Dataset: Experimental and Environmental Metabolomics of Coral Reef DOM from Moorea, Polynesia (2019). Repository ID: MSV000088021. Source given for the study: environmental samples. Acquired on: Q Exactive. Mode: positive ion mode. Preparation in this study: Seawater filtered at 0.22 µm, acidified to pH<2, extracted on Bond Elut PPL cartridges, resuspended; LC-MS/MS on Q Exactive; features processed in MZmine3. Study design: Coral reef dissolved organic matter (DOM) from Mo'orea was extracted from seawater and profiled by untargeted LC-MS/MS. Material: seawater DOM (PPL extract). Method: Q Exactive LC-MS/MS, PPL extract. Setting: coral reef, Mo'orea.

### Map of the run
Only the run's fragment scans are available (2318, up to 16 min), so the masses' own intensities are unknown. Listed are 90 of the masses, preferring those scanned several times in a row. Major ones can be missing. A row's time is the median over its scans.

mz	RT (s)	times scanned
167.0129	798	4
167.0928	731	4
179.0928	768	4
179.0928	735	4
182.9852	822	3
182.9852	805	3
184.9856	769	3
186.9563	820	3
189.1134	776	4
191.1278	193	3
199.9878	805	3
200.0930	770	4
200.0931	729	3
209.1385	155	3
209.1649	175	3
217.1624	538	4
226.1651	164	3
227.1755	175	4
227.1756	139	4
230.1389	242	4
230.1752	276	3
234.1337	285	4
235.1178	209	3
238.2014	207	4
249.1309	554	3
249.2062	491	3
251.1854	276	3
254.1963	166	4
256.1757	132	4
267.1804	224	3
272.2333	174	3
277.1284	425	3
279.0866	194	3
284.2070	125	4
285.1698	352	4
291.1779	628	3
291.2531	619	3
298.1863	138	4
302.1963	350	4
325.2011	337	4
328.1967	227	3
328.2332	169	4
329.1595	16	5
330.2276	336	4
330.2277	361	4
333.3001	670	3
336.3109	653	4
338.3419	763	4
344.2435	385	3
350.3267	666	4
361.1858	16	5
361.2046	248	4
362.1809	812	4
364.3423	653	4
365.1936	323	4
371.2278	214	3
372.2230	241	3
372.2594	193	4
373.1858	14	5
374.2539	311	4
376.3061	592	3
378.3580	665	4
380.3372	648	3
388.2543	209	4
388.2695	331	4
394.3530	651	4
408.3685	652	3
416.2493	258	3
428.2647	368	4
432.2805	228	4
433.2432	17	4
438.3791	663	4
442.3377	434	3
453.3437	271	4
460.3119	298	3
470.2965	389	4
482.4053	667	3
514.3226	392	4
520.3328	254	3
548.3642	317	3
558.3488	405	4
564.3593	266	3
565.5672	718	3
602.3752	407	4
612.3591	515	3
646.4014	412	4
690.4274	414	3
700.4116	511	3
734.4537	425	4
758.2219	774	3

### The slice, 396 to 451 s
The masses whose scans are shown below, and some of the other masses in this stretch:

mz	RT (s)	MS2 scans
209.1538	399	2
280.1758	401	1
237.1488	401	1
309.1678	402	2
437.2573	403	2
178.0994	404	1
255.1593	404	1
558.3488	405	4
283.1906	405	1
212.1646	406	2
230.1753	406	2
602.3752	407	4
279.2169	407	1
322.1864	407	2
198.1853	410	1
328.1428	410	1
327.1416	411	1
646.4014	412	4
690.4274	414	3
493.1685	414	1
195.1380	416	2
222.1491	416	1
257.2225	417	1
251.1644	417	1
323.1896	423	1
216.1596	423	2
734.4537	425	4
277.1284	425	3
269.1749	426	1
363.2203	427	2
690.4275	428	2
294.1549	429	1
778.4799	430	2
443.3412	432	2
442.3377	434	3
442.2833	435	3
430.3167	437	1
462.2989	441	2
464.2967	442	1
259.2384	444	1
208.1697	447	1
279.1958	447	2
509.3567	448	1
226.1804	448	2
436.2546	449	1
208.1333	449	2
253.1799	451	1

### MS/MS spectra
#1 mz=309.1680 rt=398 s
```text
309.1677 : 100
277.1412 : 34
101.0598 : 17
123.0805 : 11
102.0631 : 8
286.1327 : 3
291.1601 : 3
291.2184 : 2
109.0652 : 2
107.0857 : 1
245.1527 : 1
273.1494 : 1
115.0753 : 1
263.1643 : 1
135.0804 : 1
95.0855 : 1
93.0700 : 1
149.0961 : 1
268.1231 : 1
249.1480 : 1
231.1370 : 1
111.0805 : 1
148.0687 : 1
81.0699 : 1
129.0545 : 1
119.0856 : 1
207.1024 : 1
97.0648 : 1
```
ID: Precursor loses CH4O to 277.1412. Low-mass fragments fit 123.0805 C8H11O+, 101.0598 C5H9O2+.

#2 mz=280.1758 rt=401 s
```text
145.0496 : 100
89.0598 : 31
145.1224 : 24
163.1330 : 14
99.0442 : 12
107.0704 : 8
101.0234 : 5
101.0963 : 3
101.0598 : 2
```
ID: Tentatively 4-[2-(2-butoxyethoxy)ethoxy]-4-oxobutanoic acid, CCCCOCCOCCOC(=O)CCC(=O)O (C12H22O6, [M+NH4]+).
Assigned peaks:
  163.1330 C8H19O3+
  145.1224 C8H17O2+
  145.0496 C6H9O4+
  107.0704 C4H11O3+
  101.0234 C4H5O3+
  99.0442 C5H7O2+
  89.0598 C4H9O2+
Ranked candidates for C12H22O6 [M+NH4]+:
  4-[2-(2-butoxyethoxy)ethoxy]-4-oxobutanoic acid, CCCCOCCOCCOC(=O)CCC(=O)O 54%
  other 46%

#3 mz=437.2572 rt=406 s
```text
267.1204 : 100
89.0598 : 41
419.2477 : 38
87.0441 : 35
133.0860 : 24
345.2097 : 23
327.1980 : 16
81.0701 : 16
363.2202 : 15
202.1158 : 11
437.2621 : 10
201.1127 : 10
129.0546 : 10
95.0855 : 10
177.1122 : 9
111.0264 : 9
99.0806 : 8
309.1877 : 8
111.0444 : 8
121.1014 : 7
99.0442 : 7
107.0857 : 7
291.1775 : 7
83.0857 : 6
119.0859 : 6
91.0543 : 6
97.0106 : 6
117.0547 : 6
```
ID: Tentative composition C20H38NO9+. The selected precursor is its M+1 isotope peak.

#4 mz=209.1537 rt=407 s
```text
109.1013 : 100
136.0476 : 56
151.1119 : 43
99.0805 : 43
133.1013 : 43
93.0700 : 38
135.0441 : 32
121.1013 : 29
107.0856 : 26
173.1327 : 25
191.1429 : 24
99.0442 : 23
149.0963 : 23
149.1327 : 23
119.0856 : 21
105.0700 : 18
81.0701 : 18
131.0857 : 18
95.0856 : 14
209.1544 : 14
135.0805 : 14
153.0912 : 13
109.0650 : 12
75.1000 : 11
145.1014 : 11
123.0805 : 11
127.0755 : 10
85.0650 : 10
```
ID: Likely formula C13H20O2 ([M+H]+, ion C13H21O2+).
Assigned peaks:
  209.1544 precursor
  191.1429 C13H19O+
  173.1327 C13H17+
  153.0912 C9H13O2+
  151.1119 C10H15O+
  149.1327 C11H17+
  149.0963 C10H13O+
  145.1014 C11H13+
  135.0805 C9H11O+
  133.1013 C10H13+
  131.0857 C10H11+
  127.0755 C7H11O2+
  123.0805 C8H11O+
  121.1013 C9H13+
  119.0856 C9H11+
  109.1013 C8H13+
  109.0650 C7H9O+
  107.0856 C8H11+
  105.0700 C8H9+
  99.0805 C6H11O+
  99.0442 C5H7O2+
  95.0856 C7H11+
  93.0700 C7H9+
  85.0650 C5H9O+
  81.0701 C6H9+

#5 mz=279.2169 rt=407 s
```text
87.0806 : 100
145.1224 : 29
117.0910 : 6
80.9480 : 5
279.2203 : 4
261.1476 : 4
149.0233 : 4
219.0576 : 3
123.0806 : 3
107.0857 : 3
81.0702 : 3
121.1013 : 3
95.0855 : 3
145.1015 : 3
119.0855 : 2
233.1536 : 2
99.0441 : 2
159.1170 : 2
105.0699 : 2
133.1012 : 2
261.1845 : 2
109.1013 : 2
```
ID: Likely formula C14H30O5 ([M+H]+, ion C14H31O5+).
Assigned peaks:
  145.1224 C8H17O2+
  117.0910 C6H13O2+
  87.0806 C5H11O+
Ranked candidates for C14H30O5 [M+H]+:
  CCOCC(C)OCC(C)OCC(C)OCC(C)O 37%
  2-[2-[2-(2-ethoxypropoxy)propoxy]propoxy]propan-1-ol, CCOC(C)COC(C)COC(C)COC(C)CO 11%
  other 52%

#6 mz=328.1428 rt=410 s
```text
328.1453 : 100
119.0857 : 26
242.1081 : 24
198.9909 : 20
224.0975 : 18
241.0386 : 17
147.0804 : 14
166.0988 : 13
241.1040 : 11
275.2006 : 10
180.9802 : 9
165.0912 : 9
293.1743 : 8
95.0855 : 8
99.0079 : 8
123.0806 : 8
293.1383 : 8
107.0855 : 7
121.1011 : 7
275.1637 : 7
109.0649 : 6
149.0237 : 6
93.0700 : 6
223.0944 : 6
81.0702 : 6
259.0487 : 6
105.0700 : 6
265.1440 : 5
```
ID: Low-mass fragments fit 165.0912 C10H13O2+, 123.0806 C8H11O+, 121.1011 C9H13+, 119.0857 C9H11+, 109.0649 C7H9O+, 107.0855 C8H11+, 105.0700 C8H9+, 99.0079 C4H3O3+, 95.0855 C7H11+, 93.0700 C7H9+, 81.0702 C6H9+.

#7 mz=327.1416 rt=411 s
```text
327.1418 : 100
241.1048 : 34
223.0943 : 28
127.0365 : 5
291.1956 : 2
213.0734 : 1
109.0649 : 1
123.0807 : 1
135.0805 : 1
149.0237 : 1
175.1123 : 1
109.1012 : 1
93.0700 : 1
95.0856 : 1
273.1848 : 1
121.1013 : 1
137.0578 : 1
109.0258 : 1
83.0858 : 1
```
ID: Likely formula C14H24O7 ([M+Na]+, ion C14H24NaO7+).
Assigned peaks:
  327.1418 precursor
  241.1048 C10H18NaO5+
  223.0943 C10H16NaO4+
  127.0365 C4H8NaO3+

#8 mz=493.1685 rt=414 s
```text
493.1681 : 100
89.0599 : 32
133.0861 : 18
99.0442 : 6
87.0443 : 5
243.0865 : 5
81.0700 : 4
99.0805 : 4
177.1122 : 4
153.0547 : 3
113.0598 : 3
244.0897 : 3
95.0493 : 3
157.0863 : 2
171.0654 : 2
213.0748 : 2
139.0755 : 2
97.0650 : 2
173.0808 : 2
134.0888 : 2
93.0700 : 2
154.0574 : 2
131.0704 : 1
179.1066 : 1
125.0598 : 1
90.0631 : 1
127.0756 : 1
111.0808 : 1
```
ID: Low-mass fragments fit 173.0808 C8H13O4+, 171.0654 C8H11O4+, 157.0863 C8H13O3+, 153.0547 C8H9O3+, 139.0755 C8H11O2+, 133.0861 C6H13O3+, 113.0598 C6H9O2+, 99.0805 C6H11O+, 99.0442 C5H7O2+, 97.0650 C6H9O+, 95.0493 C6H7O+, 89.0599 C4H9O2+, 87.0443 C4H7O2+, 81.0700 C6H9+.

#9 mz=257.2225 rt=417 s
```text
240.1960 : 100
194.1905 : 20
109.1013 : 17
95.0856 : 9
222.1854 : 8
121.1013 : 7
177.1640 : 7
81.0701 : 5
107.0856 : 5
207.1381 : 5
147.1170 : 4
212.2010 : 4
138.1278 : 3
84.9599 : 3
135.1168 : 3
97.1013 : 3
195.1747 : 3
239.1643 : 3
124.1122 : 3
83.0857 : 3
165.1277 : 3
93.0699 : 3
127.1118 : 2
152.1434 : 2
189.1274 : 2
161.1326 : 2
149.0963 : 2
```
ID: Likely formula C14H28N2O2 ([M+H]+, ion C14H29N2O2+). Class: Fatty Acyls.
Assigned peaks:
  240.1960 C14H26NO2+
  222.1854 C14H24NO+
  194.1905 C13H24N+
  177.1640 C13H21+
  121.1013 C9H13+
  109.1013 C8H13+
  107.0856 C8H11+
  95.0856 C7H11+
  81.0701 C6H9+
Ranked candidates:
  tetradecanediamide, NC(=O)CCCCCCCCCCCCC(N)=O as [M+H]+ 44%
  13-cyanotridecanoic acid, N#CCCCCCCCCCCCCC(=O)O as [M+NH4]+ 7%
  other 49%

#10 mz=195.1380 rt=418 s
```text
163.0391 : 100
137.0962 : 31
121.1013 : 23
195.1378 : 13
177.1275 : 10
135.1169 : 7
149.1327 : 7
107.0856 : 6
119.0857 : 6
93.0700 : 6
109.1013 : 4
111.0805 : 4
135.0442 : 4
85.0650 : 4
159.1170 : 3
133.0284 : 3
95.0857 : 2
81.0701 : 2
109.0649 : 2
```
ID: The ion is C12H19O2+. Much of the strong signal is not assigned to this ion.

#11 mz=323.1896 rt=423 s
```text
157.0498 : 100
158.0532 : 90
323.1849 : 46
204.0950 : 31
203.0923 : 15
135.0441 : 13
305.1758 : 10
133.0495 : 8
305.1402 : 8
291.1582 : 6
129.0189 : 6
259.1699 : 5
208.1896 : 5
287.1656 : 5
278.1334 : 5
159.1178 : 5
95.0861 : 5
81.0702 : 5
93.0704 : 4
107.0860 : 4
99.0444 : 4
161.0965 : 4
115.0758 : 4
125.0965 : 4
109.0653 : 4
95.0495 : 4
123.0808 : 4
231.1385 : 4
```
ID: Likely formula C14H24O7 ([M+NH4]+, ion C14H28NO7+). The selected precursor is its M+1 isotope peak.

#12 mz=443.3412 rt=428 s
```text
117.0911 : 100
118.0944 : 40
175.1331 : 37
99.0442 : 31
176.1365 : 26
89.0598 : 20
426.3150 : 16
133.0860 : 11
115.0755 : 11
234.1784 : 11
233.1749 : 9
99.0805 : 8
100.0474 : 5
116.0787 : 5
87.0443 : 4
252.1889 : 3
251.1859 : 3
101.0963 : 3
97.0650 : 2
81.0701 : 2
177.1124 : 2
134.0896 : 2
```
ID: [M+NH4]+ of C21H44O8; a weak lead is PPG (7), CC(O)COC(C)COC(C)COC(C)COC(C)COC(C)COC(C)CO or something close to it. The selected precursor is its M+1 isotope peak.

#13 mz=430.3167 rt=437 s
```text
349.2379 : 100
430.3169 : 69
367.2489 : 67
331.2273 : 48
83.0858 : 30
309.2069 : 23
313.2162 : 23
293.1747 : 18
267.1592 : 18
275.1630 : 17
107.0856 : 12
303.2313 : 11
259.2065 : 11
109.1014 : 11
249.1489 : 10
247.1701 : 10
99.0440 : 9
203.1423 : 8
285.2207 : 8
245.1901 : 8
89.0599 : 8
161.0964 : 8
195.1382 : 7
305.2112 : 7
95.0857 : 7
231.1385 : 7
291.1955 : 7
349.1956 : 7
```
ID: Ranked ion formulas (unconfirmed): C23H44NO6+, score 0.61. Assuming C23H44NO6+: peaks explained: 367.2489 C21H35O5+, 349.2379 C21H33O4+, 331.2273 C21H31O3+, 313.2162 C21H29O2+, 303.2313 C20H31O2+, 285.2207 C20H29O+, 231.1385 C15H19O2+, 203.1423 C14H19O+, 195.1382 C12H19O2+, 161.0964 C11H13O+, 109.1014 C8H13+, 107.0856 C8H11+, 99.0440 C5H7O2+, 95.0857 C7H11+, 83.0858 C6H11+.

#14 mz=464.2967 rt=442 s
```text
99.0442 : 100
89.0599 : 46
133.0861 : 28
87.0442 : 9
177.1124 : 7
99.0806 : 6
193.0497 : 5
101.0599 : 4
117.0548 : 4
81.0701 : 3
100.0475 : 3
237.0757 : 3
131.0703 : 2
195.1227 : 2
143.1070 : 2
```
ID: Ranked ion formulas (unconfirmed): C21H42N3O8+, score 0.24. Low-mass fragments fit 133.0861 C6H13O3+, 99.0806 C6H11O+, 99.0442 C5H7O2+, 89.0599 C4H9O2+, 87.0442 C4H7O2+.

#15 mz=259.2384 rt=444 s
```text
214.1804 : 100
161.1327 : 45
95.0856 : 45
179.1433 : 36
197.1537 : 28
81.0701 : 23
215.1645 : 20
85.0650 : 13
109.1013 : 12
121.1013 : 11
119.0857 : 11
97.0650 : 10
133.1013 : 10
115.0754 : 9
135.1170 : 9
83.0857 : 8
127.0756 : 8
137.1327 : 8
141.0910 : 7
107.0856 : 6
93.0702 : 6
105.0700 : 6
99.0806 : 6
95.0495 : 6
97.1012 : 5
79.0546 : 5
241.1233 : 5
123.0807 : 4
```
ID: Tentative composition C14H31N2O2+. This ion alone may not settle the call.
Assigned peaks:
  214.1804 C12H24NO2+
  141.0910 C8H13O2+
  137.1327 C10H17+
  135.1170 C10H15+
  133.1013 C10H13+
  127.0756 C7H11O2+
  123.0807 C8H11O+
  121.1013 C9H13+
  119.0857 C9H11+
  115.0754 C6H11O2+
  109.1013 C8H13+
  107.0856 C8H11+
  105.0700 C8H9+
  99.0806 C6H11O+
  97.1012 C7H13+
  97.0650 C6H9O+
  95.0856 C7H11+
  95.0495 C6H7O+
  93.0702 C7H9+
  85.0650 C5H9O+
  83.0857 C6H11+
  81.0701 C6H9+
  79.0546 C6H7+

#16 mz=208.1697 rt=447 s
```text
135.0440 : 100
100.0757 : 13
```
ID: Tentative composition C13H22NO+.

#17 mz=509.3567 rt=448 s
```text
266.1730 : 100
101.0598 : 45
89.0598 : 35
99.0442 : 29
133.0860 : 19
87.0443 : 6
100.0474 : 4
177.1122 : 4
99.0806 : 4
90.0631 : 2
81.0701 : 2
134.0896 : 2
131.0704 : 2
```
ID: Likely formula C13H25NO3 ([2M+Na]+, ion C26H50N2NaO6+). Class: Fatty Acyls. This ion alone may not settle the call.
Assigned peaks:
  266.1730 C13H25NNaO3+
  101.0598 C5H9O2+
  99.0442 C5H7O2+
  87.0443 C4H7O2+

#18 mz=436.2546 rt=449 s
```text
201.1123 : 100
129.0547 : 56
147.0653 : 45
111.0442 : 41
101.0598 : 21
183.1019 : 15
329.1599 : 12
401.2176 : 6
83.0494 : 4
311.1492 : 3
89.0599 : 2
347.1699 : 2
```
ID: Tentatively (AA-BD)2 linear, O=C(O)CCCCC(=O)OCCCCOC(=O)CCCCC(=O)OCCCCO (C20H34O9, [M+NH4]+).
Assigned peaks:
  401.2176 C20H33O8+
  201.1123 C10H17O4+
  183.1019 C10H15O3+
  147.0653 C6H11O4+
  129.0547 C6H9O3+
  111.0442 C6H7O2+
  101.0598 C5H9O2+
  83.0494 C5H7O+
Ranked candidates for C20H34O9 [M+NH4]+:
  (AA-BD)2 linear, O=C(O)CCCCC(=O)OCCCCOC(=O)CCCCC(=O)OCCCCO 63%
  other 37%

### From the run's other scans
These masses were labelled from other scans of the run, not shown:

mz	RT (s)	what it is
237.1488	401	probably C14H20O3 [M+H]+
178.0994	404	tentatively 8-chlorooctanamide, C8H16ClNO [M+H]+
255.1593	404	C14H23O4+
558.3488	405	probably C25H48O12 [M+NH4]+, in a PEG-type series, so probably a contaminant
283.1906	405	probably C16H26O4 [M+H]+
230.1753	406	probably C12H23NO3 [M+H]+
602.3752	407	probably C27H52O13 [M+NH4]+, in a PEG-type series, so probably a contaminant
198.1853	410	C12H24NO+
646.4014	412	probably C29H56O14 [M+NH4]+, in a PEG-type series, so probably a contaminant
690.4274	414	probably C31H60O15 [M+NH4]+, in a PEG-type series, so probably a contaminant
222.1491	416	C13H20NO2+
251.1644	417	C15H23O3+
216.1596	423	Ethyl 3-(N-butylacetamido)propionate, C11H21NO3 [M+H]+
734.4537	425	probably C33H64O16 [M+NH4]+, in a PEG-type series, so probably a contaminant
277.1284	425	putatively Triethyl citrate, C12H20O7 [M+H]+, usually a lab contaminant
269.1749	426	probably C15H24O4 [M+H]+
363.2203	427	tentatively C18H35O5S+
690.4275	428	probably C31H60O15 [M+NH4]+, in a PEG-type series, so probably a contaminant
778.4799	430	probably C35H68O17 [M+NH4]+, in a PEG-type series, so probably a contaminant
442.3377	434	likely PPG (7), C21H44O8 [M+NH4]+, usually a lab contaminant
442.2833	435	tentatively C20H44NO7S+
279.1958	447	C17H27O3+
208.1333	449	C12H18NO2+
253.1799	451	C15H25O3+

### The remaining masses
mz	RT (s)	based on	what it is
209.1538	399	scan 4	probably C13H20O2 [M+H]+
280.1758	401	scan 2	tentatively 4-[2-(2-butoxyethoxy)ethoxy]-4-oxobutanoic acid, C12H22O6 [M+NH4]+
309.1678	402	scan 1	no label
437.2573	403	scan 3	perhaps an isotope peak of C20H38NO9+
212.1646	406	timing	probably [M+H-H2O]+ of the molecule that gives 230.1753 (C12H23NO3)
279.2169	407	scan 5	probably C14H30O5 [M+H]+
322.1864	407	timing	probably [M+NH4]+ of the molecule that gives 327.1416 (C14H24O7)
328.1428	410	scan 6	no label
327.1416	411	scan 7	probably C14H24O7 [M+Na]+
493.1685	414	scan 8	no label
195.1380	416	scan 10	probably C12H19O2+ (the spectrum may be mixed)
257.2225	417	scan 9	probably C14H28N2O2 [M+H]+
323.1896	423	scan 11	perhaps an isotope peak of C14H28NO7+
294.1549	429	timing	probably [M+NH4]+ of the molecule that gives 277.1284 (putatively Triethyl citrate), usually a lab contaminant
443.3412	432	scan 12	perhaps an isotope peak of C21H48NO8+
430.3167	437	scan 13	no label
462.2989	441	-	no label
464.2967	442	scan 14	no label
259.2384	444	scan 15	tentatively C14H31N2O2+
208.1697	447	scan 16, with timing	probably [M+H-2H2O]+ of the molecule that gives 509.3567 (C13H25NO3)
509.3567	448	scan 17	probably C13H25NO3 [2M+Na]+
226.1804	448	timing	probably [M+H-H2O]+ of the molecule that gives 509.3567 (C13H25NO3)
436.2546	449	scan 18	tentatively (AA-BD)2 linear, C20H34O9 [M+NH4]+, usually a lab contaminant

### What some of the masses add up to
- At 406 s, 2 masses probably come from one molecule, C12H23NO3: 230.1753 [M+H]+ and 212.1646 [M+H-H2O]+.
- At 411 s, 2 masses probably come from one molecule, C14H24O7: 327.1416 [M+Na]+ and 322.1864 [M+NH4]+.
- At 425 s, 2 masses probably come from one molecule, putatively Triethyl citrate (C12H20O7), usually a lab contaminant: 277.1284 [M+H]+ and 294.1549 [M+NH4]+.
- At 448 s, 3 masses probably come from one molecule, C13H25NO3: 509.3567 [2M+Na]+, 226.1804 [M+H-H2O]+ and 208.1697 [M+H-2H2O]+.